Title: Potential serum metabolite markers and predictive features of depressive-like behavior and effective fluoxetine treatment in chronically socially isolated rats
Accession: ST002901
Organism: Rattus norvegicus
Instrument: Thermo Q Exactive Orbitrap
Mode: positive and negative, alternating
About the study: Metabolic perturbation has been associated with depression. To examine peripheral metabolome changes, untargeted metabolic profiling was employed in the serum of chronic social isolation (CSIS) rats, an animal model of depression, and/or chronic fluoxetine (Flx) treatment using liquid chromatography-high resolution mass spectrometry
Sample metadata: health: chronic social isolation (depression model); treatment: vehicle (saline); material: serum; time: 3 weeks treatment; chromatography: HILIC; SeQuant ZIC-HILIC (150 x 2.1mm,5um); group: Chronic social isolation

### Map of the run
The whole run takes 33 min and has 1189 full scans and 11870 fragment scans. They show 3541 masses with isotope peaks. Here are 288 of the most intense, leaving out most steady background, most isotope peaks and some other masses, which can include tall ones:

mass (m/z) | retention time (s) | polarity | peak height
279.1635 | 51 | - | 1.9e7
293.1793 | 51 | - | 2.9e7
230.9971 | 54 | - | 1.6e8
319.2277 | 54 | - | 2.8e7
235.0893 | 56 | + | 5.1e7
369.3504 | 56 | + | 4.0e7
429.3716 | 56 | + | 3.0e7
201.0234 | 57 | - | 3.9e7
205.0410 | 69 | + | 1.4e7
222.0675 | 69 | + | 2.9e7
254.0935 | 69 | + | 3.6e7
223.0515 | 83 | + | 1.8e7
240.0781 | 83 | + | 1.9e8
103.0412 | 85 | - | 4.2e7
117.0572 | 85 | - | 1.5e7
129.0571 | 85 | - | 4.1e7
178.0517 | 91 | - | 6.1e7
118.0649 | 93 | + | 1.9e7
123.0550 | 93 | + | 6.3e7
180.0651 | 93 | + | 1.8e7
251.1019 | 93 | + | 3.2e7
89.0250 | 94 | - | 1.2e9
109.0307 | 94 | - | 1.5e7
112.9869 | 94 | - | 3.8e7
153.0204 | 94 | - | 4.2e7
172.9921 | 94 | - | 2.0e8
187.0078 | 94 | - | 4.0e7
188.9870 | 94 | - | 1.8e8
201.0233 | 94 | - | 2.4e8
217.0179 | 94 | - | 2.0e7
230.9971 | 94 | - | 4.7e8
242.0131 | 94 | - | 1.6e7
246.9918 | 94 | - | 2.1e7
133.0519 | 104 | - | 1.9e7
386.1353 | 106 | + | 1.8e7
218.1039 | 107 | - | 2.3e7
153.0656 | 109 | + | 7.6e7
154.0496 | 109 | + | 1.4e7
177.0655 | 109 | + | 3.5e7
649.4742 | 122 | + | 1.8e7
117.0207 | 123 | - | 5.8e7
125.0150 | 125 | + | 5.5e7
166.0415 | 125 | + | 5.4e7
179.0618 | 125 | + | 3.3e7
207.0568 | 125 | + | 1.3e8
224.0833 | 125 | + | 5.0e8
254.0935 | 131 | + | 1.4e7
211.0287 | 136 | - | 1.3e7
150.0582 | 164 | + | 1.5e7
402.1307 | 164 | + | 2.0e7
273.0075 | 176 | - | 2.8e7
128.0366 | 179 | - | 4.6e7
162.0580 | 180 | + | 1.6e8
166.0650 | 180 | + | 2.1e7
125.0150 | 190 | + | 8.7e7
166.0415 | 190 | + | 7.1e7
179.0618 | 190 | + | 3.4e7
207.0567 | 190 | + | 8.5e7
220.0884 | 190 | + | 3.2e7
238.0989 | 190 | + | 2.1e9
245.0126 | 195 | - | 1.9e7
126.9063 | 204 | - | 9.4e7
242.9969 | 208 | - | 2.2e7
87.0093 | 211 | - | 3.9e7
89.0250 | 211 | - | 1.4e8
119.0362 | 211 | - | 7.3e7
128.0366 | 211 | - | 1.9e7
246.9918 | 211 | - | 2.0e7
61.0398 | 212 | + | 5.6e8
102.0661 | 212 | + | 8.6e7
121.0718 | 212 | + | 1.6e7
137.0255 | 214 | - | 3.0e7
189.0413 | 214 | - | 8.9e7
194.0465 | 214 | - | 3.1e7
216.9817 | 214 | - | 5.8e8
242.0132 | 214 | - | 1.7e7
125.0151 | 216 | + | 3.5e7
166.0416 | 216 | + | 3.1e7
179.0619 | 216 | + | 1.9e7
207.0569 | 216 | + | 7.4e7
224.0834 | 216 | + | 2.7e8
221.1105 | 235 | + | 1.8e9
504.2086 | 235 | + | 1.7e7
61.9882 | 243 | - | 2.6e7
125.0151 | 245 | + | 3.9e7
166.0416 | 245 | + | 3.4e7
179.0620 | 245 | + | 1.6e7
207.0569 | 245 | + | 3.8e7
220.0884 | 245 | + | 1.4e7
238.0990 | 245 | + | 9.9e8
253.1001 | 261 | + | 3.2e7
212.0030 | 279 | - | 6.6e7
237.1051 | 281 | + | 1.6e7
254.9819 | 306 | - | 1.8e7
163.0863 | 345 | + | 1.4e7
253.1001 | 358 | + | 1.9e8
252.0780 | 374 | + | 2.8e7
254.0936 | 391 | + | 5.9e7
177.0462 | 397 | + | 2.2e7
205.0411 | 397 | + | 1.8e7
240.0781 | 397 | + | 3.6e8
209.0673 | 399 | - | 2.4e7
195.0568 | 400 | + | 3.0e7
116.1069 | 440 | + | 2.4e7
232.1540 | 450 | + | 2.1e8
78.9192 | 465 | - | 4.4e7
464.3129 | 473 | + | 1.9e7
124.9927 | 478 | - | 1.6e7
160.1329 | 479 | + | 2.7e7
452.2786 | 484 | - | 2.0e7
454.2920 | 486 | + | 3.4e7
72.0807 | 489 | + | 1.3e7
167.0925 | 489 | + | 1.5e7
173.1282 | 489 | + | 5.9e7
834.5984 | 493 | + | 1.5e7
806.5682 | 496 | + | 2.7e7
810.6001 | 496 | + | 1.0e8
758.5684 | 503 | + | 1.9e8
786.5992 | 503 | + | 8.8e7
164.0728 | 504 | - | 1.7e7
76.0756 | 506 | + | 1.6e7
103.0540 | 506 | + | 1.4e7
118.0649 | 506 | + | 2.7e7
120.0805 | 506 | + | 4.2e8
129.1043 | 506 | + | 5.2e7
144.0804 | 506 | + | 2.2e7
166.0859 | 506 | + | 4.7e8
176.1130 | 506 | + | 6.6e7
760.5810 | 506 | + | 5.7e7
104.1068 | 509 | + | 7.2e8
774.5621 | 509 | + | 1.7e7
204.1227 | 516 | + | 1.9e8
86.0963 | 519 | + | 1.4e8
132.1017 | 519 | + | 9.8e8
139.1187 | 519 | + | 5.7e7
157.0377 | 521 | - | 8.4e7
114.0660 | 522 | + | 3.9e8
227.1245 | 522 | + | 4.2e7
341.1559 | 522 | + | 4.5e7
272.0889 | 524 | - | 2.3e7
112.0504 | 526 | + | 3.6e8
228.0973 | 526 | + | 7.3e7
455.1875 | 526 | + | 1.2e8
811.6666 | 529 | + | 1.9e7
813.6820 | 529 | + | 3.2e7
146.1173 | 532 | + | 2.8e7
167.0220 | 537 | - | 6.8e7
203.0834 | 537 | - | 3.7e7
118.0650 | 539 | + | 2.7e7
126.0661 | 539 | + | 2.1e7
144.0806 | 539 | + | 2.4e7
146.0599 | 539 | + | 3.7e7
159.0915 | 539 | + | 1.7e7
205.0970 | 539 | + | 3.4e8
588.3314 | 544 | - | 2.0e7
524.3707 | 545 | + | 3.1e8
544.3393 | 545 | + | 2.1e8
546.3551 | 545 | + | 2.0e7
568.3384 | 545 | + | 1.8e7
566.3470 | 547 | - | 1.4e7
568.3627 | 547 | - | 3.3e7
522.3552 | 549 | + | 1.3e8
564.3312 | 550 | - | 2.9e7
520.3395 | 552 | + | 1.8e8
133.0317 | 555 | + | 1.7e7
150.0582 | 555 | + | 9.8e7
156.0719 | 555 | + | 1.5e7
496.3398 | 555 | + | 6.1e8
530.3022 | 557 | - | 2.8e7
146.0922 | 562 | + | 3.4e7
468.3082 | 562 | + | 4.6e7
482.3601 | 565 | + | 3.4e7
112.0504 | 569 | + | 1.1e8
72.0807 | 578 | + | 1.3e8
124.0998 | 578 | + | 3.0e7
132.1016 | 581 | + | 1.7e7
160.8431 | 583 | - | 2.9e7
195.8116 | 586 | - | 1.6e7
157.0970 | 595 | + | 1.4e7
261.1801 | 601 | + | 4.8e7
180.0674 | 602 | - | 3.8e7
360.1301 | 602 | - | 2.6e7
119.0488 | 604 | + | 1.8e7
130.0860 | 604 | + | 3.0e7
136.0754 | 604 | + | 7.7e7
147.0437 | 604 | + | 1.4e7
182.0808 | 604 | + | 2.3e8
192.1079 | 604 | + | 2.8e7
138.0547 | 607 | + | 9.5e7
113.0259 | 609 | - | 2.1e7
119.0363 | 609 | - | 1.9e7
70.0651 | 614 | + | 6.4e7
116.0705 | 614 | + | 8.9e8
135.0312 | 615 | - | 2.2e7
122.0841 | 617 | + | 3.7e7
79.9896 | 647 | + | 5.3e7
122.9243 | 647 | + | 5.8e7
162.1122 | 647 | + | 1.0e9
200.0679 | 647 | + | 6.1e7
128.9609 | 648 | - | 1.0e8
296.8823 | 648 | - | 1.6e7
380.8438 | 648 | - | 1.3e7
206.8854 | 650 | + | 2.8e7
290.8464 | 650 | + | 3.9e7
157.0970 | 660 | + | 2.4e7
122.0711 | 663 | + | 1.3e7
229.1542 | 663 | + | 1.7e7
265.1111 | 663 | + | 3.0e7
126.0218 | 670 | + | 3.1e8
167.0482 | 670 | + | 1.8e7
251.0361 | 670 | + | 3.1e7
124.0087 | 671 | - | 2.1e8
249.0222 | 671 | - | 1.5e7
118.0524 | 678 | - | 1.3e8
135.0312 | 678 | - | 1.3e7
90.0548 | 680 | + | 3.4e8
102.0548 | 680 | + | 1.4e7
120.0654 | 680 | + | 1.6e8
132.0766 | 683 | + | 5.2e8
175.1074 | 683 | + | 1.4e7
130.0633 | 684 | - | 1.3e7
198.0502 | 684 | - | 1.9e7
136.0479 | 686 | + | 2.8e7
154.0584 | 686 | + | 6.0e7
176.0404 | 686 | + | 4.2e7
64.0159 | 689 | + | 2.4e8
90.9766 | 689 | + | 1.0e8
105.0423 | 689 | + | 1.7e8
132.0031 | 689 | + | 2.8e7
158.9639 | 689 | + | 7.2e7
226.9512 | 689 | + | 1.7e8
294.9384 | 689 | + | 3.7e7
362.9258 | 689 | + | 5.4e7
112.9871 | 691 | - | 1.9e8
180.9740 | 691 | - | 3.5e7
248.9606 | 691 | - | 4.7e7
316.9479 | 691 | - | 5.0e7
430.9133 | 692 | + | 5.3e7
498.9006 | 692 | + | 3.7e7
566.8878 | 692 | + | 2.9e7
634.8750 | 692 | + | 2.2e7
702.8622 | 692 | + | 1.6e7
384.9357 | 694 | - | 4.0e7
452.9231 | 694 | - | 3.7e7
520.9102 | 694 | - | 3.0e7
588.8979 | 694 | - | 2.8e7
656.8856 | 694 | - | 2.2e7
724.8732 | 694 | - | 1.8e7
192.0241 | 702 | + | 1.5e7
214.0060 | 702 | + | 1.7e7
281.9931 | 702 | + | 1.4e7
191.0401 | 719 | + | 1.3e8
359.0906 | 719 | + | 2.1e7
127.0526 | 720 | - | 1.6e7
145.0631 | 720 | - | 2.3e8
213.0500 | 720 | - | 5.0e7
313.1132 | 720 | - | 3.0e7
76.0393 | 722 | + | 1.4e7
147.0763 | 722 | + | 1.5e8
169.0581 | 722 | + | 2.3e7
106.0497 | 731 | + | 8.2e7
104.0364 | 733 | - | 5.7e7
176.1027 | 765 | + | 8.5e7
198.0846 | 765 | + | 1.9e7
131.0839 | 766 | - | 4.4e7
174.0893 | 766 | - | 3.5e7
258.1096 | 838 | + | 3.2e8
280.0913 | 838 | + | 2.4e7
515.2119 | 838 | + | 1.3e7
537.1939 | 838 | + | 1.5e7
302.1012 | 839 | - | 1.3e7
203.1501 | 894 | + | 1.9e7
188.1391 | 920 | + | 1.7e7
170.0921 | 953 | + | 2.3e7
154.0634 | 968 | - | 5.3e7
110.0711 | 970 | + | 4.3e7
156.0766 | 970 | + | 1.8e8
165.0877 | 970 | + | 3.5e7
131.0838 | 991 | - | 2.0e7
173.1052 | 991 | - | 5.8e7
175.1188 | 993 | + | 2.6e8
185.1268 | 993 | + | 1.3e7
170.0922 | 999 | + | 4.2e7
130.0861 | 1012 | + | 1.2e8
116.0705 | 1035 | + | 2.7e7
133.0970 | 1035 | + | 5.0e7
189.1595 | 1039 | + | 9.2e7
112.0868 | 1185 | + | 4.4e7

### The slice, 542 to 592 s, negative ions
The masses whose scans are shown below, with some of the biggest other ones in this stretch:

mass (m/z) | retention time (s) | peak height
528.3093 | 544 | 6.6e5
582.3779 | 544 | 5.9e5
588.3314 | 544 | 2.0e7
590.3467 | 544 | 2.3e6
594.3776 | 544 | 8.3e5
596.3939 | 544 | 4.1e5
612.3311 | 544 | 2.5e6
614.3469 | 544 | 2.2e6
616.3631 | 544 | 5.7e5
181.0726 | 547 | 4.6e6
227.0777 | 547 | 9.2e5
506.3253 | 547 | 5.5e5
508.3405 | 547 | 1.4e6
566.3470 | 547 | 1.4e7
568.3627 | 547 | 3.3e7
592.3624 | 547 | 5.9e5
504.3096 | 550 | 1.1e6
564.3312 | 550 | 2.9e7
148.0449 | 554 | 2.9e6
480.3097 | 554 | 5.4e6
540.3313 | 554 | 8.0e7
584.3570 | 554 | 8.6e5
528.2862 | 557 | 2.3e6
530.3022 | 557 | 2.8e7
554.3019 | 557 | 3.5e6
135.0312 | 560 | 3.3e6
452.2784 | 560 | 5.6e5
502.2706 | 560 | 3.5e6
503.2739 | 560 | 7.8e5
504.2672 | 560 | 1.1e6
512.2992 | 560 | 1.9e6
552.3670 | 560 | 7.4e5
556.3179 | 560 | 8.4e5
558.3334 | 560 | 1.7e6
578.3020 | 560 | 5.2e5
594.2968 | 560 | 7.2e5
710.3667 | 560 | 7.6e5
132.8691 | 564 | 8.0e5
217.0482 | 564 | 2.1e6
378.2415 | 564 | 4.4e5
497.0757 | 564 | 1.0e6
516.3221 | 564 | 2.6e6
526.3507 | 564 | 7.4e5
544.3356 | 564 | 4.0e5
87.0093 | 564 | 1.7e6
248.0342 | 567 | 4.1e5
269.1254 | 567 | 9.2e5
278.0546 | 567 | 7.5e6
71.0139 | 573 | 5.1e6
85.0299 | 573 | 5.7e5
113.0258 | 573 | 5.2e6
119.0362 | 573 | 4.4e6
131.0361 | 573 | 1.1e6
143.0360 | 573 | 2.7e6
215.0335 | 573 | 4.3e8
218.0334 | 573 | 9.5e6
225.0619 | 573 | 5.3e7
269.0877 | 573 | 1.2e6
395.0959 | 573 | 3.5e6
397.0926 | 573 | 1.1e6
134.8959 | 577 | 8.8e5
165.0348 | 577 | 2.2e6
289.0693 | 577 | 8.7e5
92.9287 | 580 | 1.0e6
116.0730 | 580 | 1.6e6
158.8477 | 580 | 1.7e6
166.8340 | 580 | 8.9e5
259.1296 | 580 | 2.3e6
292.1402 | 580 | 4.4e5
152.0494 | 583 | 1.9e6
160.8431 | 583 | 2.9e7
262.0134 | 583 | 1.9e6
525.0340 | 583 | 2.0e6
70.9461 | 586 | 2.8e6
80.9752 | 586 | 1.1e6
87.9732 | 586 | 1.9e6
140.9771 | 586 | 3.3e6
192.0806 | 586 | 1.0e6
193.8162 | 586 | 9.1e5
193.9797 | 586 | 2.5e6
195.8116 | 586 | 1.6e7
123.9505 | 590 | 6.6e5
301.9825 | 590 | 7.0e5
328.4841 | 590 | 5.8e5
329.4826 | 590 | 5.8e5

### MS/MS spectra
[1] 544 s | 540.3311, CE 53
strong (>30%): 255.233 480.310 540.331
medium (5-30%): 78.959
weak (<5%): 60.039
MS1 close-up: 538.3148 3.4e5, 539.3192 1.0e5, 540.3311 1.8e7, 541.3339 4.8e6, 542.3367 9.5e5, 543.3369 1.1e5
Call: lysophosphatidylcholine; LPC 16:0; C24H50NO7P; [M+HCOO]-.
Peak assignments: 540.331 = precursor | 480.310 = C23H47NO7P- | 255.233 = C16H31O2- | 78.959 = O3P-

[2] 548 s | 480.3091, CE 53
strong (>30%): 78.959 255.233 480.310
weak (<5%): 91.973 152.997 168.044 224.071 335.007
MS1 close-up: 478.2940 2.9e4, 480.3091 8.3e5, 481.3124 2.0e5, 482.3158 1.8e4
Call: Comes out with scan 1, whose fragments include this mass, so it may be a piece formed before the scan. From this scan alone: Ion formula C23H47NO7P-; adduct and structure open. (p = 1.00). Likely class: Glycerophospholipids.
Peak assignments: 480.310 = precursor | 255.233 = C16H31O2- | 78.959 = O3P-

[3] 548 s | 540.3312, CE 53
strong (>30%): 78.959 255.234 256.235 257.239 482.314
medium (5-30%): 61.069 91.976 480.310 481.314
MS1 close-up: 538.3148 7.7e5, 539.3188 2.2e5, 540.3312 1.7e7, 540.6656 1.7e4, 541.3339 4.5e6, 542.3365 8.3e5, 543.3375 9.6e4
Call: [M+HCOO]- of LPC 16:0, C24H50NO7P (rule-based lipid annotation). The spectrum gives chain length, not branching or attachment site.
Peak assignments: 480.310 = C23H47NO7P- | 255.234 = C16H31O2- | 78.959 = O3P-

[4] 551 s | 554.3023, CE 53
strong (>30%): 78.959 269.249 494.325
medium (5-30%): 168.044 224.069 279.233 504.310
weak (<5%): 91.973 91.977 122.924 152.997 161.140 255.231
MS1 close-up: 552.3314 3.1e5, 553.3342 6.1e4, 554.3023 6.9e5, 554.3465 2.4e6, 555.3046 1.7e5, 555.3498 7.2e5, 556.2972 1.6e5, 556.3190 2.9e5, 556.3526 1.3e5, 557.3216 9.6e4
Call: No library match. Candidate ion formulas, none certain: C25H50NO8P2- 0.30. The spectrum may be mixed.

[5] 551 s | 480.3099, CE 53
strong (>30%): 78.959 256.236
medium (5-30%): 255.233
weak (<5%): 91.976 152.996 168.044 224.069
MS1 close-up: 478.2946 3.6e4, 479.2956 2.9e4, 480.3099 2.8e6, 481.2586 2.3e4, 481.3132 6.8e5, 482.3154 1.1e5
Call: Appears at about the same time as scan 1, whose fragments include this mass, so it may be a piece broken off in the ion source. Without that clue: Best ion formula, uncertain: C23H47NO7P-. (p = 0.50).
Peak assignments: 255.233 = C16H31O2- | 78.959 = O3P-

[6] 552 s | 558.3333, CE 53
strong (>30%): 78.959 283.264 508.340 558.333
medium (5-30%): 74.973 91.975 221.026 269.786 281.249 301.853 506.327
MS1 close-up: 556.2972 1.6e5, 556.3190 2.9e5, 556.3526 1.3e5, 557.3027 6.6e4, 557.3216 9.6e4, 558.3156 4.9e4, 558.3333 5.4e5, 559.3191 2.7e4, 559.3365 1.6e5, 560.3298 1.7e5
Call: A weak lead: LPC 18:0, C26H54NO7P, [M+Cl]-.

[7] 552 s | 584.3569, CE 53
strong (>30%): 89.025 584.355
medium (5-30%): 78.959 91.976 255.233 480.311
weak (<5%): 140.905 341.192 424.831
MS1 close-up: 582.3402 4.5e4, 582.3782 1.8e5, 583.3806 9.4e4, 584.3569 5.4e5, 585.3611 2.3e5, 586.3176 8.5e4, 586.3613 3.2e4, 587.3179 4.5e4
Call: Best ion formula, uncertain: C27H55NO10P-. This ion alone may not settle the call. (p = 0.60).
Peak assignments: 584.355 = precursor | 480.311 = C23H47NO7P- | 255.233 = C16H31O2- | 89.025 = C3H5O3- | 78.959 = O3P-

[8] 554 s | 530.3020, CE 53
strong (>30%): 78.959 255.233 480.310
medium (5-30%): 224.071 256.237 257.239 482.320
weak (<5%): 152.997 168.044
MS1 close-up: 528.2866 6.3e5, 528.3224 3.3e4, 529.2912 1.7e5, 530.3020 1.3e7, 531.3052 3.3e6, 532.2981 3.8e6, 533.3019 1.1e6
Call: Comes out with scan 1, and together they fit one molecule, C24H50NO7P, as [M+HCOO]- there and [M+Cl]- here. Probably LPC 16:0, C24H50NO7P, as [M+Cl]-. (p = 0.83).
Peak assignments: 255.233 = C16H31O2-

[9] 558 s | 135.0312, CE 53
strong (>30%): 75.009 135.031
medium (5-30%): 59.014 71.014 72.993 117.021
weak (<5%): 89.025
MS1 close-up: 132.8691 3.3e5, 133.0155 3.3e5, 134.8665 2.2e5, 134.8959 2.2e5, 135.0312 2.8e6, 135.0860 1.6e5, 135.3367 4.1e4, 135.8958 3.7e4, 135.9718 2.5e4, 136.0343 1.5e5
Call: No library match. Formula: undetermined.

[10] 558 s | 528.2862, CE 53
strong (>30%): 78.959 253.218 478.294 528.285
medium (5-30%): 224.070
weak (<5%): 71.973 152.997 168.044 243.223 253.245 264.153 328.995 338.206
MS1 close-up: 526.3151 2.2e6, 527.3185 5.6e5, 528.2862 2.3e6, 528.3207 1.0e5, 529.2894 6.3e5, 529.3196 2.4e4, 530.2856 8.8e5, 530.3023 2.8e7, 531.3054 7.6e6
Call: A weak lead: LPC 16:1, C24H48NO7P, [M+Cl]-. (p = 0.65).
Peak assignments: 528.285 = precursor | 253.218 = C16H29O2-

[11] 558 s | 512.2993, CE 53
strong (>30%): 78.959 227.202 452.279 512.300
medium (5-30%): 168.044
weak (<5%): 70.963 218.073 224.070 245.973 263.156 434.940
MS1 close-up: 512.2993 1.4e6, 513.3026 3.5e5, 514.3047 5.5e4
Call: LPC 14:0, C22H46NO7P, [M+HCOO]-; lysophosphatidylcholine by its class-specific fragments.
Peak assignments: 512.300 = precursor | 452.279 = C21H43NO7P- | 227.202 = C14H27O2- | 168.044 = C4H11NO4P- | 78.959 = O3P-

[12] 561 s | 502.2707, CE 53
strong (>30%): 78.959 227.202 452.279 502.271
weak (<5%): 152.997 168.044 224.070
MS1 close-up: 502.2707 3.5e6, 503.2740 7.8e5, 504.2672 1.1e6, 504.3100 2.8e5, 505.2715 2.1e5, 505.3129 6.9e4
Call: Appears at about the same time as scan 11, and the two masses fit one molecule, C22H46NO7P, as [M+HCOO]- there and [M+Cl]- here. [M+Cl]- of LPC 14:0, C22H46NO7P. (p = 0.93).
Peak assignments: 502.271 = precursor | 227.202 = C14H27O2-

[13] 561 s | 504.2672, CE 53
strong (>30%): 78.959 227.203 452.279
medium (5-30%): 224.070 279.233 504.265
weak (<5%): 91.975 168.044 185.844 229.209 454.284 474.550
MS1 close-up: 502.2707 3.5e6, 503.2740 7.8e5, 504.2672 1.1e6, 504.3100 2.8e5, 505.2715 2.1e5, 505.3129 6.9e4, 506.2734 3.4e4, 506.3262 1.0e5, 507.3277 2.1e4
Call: Probably LPC 14:0, C22H46NO7P, as [M+Cl]-. The selected precursor is its M+2 isotope peak. (p = 0.85)

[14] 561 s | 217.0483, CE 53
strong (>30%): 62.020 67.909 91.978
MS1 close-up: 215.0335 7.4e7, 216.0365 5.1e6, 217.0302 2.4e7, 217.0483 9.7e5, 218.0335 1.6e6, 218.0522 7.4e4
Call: Best ion formula, uncertain: C6H14ClO6-. A better scan would help confirm this. Much of the strong signal is not assigned to this ion. The spectrum may be mixed.

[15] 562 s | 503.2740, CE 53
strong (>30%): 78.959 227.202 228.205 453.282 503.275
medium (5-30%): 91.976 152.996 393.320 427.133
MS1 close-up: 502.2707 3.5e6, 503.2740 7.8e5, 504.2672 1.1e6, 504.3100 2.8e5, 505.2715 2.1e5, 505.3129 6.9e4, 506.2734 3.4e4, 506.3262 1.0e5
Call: Best ion formula, uncertain: C22H46ClNO7P-. The selected precursor is its M+1 isotope peak.

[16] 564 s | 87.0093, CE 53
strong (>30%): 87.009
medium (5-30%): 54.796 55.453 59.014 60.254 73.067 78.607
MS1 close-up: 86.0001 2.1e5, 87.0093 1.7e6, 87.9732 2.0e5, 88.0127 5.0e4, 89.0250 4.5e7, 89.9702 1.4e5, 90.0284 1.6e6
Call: Likely formula C3H4O3 ([M-H]-, ion C3H3O3-).

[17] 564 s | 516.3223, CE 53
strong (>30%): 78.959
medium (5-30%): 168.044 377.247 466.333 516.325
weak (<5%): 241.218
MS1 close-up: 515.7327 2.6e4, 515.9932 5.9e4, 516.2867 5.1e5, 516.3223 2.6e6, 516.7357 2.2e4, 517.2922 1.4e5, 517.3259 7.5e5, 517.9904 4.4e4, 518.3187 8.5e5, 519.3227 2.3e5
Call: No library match. Candidate ion formulas, none certain: C23H52NO7P2- 0.40; C24H52ClNO6P- 0.14.

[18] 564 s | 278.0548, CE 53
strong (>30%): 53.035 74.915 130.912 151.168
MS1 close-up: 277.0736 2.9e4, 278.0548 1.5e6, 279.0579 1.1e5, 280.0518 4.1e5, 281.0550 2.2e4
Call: Best ion formula, uncertain: C8H13N3O6P-. Much of the strong signal is not assigned to this ion.

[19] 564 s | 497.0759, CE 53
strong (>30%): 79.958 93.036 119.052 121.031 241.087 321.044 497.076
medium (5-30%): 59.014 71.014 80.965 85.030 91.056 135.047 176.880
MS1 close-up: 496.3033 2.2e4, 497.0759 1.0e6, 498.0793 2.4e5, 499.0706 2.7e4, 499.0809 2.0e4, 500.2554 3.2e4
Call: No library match. Formula: undetermined.

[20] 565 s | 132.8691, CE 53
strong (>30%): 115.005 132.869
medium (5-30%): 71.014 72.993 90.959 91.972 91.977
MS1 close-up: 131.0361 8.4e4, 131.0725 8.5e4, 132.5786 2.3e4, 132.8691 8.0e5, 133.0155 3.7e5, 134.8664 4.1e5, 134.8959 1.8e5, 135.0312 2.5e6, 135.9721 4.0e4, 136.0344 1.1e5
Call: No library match. Formula: undetermined.

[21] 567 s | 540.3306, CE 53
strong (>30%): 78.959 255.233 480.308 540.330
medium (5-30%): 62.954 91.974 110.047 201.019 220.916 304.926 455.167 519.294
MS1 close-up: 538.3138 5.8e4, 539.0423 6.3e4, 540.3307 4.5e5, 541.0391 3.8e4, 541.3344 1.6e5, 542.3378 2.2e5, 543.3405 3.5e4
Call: [M+HCOO]- of LPC 16:0, C24H50NO7P (rule-based lipid annotation). Branching and the place of the chain on the backbone are not determined.
Peak assignments: 540.330 = precursor | 110.047 = C2H8NO4- | 78.959 = O3P-

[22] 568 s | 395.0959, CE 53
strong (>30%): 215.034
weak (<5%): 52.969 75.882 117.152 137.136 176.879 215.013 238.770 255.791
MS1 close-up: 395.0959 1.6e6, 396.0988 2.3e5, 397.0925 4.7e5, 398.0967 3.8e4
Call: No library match. Candidate ion formulas, none certain: C11H24O13P- 0.29; C12H24ClO12- 0.18. Losses from the precursor: C6H12O6 to 215.034.

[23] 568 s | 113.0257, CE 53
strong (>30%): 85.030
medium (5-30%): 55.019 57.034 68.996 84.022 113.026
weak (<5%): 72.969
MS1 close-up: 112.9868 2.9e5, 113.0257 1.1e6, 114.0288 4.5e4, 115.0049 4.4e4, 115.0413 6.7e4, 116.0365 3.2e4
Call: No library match. Formula: undetermined.

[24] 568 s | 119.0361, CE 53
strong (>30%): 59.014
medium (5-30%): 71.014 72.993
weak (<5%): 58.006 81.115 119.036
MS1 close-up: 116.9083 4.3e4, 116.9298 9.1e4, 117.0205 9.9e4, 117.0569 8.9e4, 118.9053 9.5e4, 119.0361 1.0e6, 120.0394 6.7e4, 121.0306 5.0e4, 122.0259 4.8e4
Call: Best ion formula, uncertain: C5H3N4-. This ion alone may not settle the call. Much of the strong signal is not assigned to this ion.

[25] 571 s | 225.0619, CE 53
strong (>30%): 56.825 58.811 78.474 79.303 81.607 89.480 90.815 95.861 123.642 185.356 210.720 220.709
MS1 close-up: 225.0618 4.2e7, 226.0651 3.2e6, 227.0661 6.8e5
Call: Best ion formula, uncertain: C8H9N4O4-. This ion alone may not settle the call. Much of the strong signal is not assigned to this ion.

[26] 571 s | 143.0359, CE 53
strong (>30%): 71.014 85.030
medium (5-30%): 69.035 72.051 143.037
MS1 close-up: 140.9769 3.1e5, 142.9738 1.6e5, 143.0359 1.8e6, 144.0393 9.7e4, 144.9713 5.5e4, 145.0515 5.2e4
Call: Best ion formula, uncertain: C6H7O4-. (p = 0.67).
Peak assignments: 85.030 = C4H5O2- | 71.014 = C3H3O2- | 69.035 = C4H5O-

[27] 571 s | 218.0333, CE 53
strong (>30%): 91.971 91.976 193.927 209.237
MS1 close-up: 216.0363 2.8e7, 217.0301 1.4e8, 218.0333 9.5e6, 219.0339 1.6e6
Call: Likely inorganic or metal-containing ion. (p = 0.65)

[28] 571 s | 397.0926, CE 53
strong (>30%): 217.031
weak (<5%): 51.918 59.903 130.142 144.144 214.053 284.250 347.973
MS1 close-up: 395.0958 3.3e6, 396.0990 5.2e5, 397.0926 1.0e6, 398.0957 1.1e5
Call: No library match. Candidate ion formulas, none certain: C21H17O8- 0.66. The first would be C21H18O8 as [M-H]-. Losses from the precursor: C6H12O6 to 217.031.

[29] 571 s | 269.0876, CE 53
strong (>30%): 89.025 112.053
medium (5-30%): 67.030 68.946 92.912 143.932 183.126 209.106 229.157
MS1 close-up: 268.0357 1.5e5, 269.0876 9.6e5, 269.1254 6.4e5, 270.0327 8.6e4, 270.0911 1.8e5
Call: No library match. Candidate ion formulas, none certain: C9H17O9- 0.40. Losses from the precursor: C6H12O6 to 89.025.

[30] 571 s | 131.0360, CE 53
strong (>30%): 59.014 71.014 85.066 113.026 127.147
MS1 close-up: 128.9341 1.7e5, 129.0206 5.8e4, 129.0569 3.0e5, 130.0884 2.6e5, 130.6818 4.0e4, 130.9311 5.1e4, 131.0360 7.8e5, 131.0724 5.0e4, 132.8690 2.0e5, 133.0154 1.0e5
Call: Best ion formula, uncertain: C6H3N4-. Much of the strong signal is not assigned to this ion.

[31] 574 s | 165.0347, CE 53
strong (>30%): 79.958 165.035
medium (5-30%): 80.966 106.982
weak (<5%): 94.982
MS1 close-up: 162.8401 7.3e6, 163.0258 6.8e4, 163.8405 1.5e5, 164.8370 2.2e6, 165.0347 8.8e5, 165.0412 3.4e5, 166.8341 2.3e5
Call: Likely inorganic or metal-containing ion. (p = 0.80) The spectrum may be mixed.

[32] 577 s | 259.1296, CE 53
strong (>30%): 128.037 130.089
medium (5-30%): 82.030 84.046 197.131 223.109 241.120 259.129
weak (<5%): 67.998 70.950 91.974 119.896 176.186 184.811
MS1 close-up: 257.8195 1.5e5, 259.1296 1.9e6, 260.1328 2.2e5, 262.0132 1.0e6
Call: Ion formula C11H19N2O5-; adduct and structure open. (p = 1.00). Likely class: Carboxylic acids and derivatives.
Peak assignments: 259.129 = precursor | 241.120 = C11H17N2O4- | 223.109 = C11H15N2O3- | 197.131 = C10H17N2O2- | 130.089 = C6H12NO2- | 128.037 = C5H6NO3- | 84.046 = C4H6NO- | 82.030 = C4H4NO-

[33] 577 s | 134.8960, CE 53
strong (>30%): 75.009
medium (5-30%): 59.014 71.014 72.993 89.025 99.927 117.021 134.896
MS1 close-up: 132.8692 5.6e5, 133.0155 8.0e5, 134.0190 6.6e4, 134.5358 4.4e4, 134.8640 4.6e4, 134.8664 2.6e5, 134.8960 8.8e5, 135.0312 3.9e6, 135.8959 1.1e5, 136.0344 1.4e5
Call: Likely inorganic or metal-containing ion. A better scan would help confirm this. (p = 0.78) The spectrum may be mixed.

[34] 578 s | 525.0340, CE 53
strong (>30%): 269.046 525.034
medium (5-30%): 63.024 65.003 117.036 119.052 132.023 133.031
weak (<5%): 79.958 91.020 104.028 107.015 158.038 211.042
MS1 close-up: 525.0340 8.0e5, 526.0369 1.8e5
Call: Best ion formula, uncertain: C21H17O14S-. (p = 0.66).
Ranked candidates for C21H18O14S [M-H]-: 0.08 O=C(O)C1OC(Oc2cc(O)c3c(=O)c(-c4ccc(OS(=O)(=O)O)cc4)coc3c2)C(O)C(O)C1O | 0.05 O=C(O)C1OC(Oc2cc(O)c3c(=O)cc(-c4ccc(OS(=O)(=O)O)cc4)oc3c2)C(O)C(O)C1O | 0.03 O=C(O)C1OC(Oc2ccc(-c3coc4cc(OS(=O)(=O)O)cc(O)c4c3=O)cc2)C(O)C(O)C1O | 0.84 something else
Peak assignments: 525.034 = precursor | 269.046 = C15H9O5- | 211.042 = C13H7O3- | 133.031 = C8H5O2- | 65.003 = C4HO- | 63.024 = C5H3-

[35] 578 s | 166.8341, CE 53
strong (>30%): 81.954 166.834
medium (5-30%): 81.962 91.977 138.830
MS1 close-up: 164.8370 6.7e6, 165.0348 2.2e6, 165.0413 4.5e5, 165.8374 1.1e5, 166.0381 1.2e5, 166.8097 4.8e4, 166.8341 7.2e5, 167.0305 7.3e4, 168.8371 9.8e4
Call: Likely inorganic or metal-containing ion. (p = 0.65)

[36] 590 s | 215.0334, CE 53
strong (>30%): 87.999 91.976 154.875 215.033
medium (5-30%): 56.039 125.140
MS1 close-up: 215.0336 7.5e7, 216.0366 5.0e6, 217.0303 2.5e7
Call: Best ion formula, uncertain: C7H8ClN4O2-. This ion alone may not settle the call. Much of the strong signal is not assigned to this ion.

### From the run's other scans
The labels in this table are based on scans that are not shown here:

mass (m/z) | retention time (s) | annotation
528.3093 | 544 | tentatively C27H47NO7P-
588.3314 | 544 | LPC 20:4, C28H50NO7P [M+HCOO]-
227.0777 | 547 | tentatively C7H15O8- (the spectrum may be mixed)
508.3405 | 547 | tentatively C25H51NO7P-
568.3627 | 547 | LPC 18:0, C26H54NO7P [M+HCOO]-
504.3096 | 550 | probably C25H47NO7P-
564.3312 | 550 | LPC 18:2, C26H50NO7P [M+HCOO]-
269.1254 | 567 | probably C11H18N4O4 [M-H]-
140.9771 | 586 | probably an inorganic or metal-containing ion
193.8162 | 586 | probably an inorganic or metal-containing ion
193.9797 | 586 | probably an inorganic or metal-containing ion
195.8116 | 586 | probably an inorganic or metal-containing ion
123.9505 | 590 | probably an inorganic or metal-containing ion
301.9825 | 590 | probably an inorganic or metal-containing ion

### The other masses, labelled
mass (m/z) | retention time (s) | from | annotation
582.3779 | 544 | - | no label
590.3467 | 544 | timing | probably [M-H+HCOONa]- of the molecule that gives 568.3627 (LPC 18:0)
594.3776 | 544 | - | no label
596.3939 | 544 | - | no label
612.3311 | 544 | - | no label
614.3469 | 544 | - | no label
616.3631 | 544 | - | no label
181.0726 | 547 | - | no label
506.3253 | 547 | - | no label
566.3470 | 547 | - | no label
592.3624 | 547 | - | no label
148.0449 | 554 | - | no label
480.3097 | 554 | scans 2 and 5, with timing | C23H47NO7P-, probably an in-source fragment of the molecule that gives 540.3313 (LPC 16:0)
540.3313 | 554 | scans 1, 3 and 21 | LPC 16:0, C24H50NO7P [M+HCOO]-
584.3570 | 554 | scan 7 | tentatively C27H55NO10P-
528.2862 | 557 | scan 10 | tentatively LPC 16:1, C24H48NO7P [M+Cl]-
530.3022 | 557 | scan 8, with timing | probably [M+Cl]- of the molecule that gives 540.3313 (LPC 16:0)
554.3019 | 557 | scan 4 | no label
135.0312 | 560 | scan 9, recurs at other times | no label (perhaps background, or a peak's tail)
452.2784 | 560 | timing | probably an in-source fragment of the molecule that gives 502.2706 (LPC 14:0)
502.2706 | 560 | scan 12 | LPC 14:0, C22H46NO7P [M+Cl]-
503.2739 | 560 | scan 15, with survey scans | probably an isotope peak of 502.2706
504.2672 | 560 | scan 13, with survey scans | probably an isotope peak of 502.2706
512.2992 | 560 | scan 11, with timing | probably [M+HCOO]- of the molecule that gives 502.2706 (LPC 14:0)
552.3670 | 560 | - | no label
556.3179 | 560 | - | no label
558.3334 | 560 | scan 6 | tentatively LPC 18:0, C26H54NO7P [M+Cl]-
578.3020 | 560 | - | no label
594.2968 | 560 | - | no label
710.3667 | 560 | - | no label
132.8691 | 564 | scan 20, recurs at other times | no label (perhaps background, or a peak's tail)
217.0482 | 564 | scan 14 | tentatively C6H14ClO6- (the spectrum may be mixed)
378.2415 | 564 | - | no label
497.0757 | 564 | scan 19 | no label
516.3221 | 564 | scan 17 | no label
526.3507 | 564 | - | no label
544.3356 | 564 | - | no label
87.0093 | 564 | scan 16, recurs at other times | probably C3H4O3 [M-H]- (perhaps background, or a peak's tail)
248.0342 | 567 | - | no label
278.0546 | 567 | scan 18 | tentatively C8H13N3O6P- (the spectrum may be mixed)
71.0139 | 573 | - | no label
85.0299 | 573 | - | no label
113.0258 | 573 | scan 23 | no label
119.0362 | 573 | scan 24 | tentatively C5H3N4- (the spectrum may be mixed)
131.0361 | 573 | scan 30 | tentatively C6H3N4- (the spectrum may be mixed)
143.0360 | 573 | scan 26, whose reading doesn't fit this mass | no label
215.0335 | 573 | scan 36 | tentatively C7H8ClN4O2- (the spectrum may be mixed)
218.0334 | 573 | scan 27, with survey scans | probably an isotope peak of 215.0335
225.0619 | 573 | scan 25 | tentatively C8H9N4O4- (the spectrum may be mixed)
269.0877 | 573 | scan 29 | no label
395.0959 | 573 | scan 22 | no label
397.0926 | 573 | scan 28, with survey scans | probably an isotope peak of 395.0959
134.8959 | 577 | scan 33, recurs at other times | probably an inorganic or metal-containing ion (perhaps background, or a peak's tail)
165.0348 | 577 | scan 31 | probably an inorganic or metal-containing ion
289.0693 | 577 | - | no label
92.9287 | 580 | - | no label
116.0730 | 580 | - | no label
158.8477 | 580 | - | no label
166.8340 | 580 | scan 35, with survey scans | probably an isotope peak of 164.8370
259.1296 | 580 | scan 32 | C11H19N2O5-
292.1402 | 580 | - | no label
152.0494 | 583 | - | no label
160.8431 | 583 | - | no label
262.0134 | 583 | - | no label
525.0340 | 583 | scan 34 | tentatively C21H17O14S-
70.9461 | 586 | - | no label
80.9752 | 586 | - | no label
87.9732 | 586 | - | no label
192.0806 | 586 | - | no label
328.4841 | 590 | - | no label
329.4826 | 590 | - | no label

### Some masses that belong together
- At 547 s, 2 masses probably come from one molecule, LPC 18:0 (C26H54NO7P): 568.3627 [M+HCOO]- and 590.3467 [M-H+HCOONa]-.
- At 554 s, 3 masses probably come from one molecule, LPC 16:0 (C24H50NO7P): 540.3313 [M+HCOO]-, 530.3022 [M+Cl]- and 480.3097 fragment.
- At 560 s, 3 masses probably come from one molecule, LPC 14:0 (C22H46NO7P): 502.2706 [M+Cl]-, 512.2992 [M+HCOO]- and 452.2784 fragment.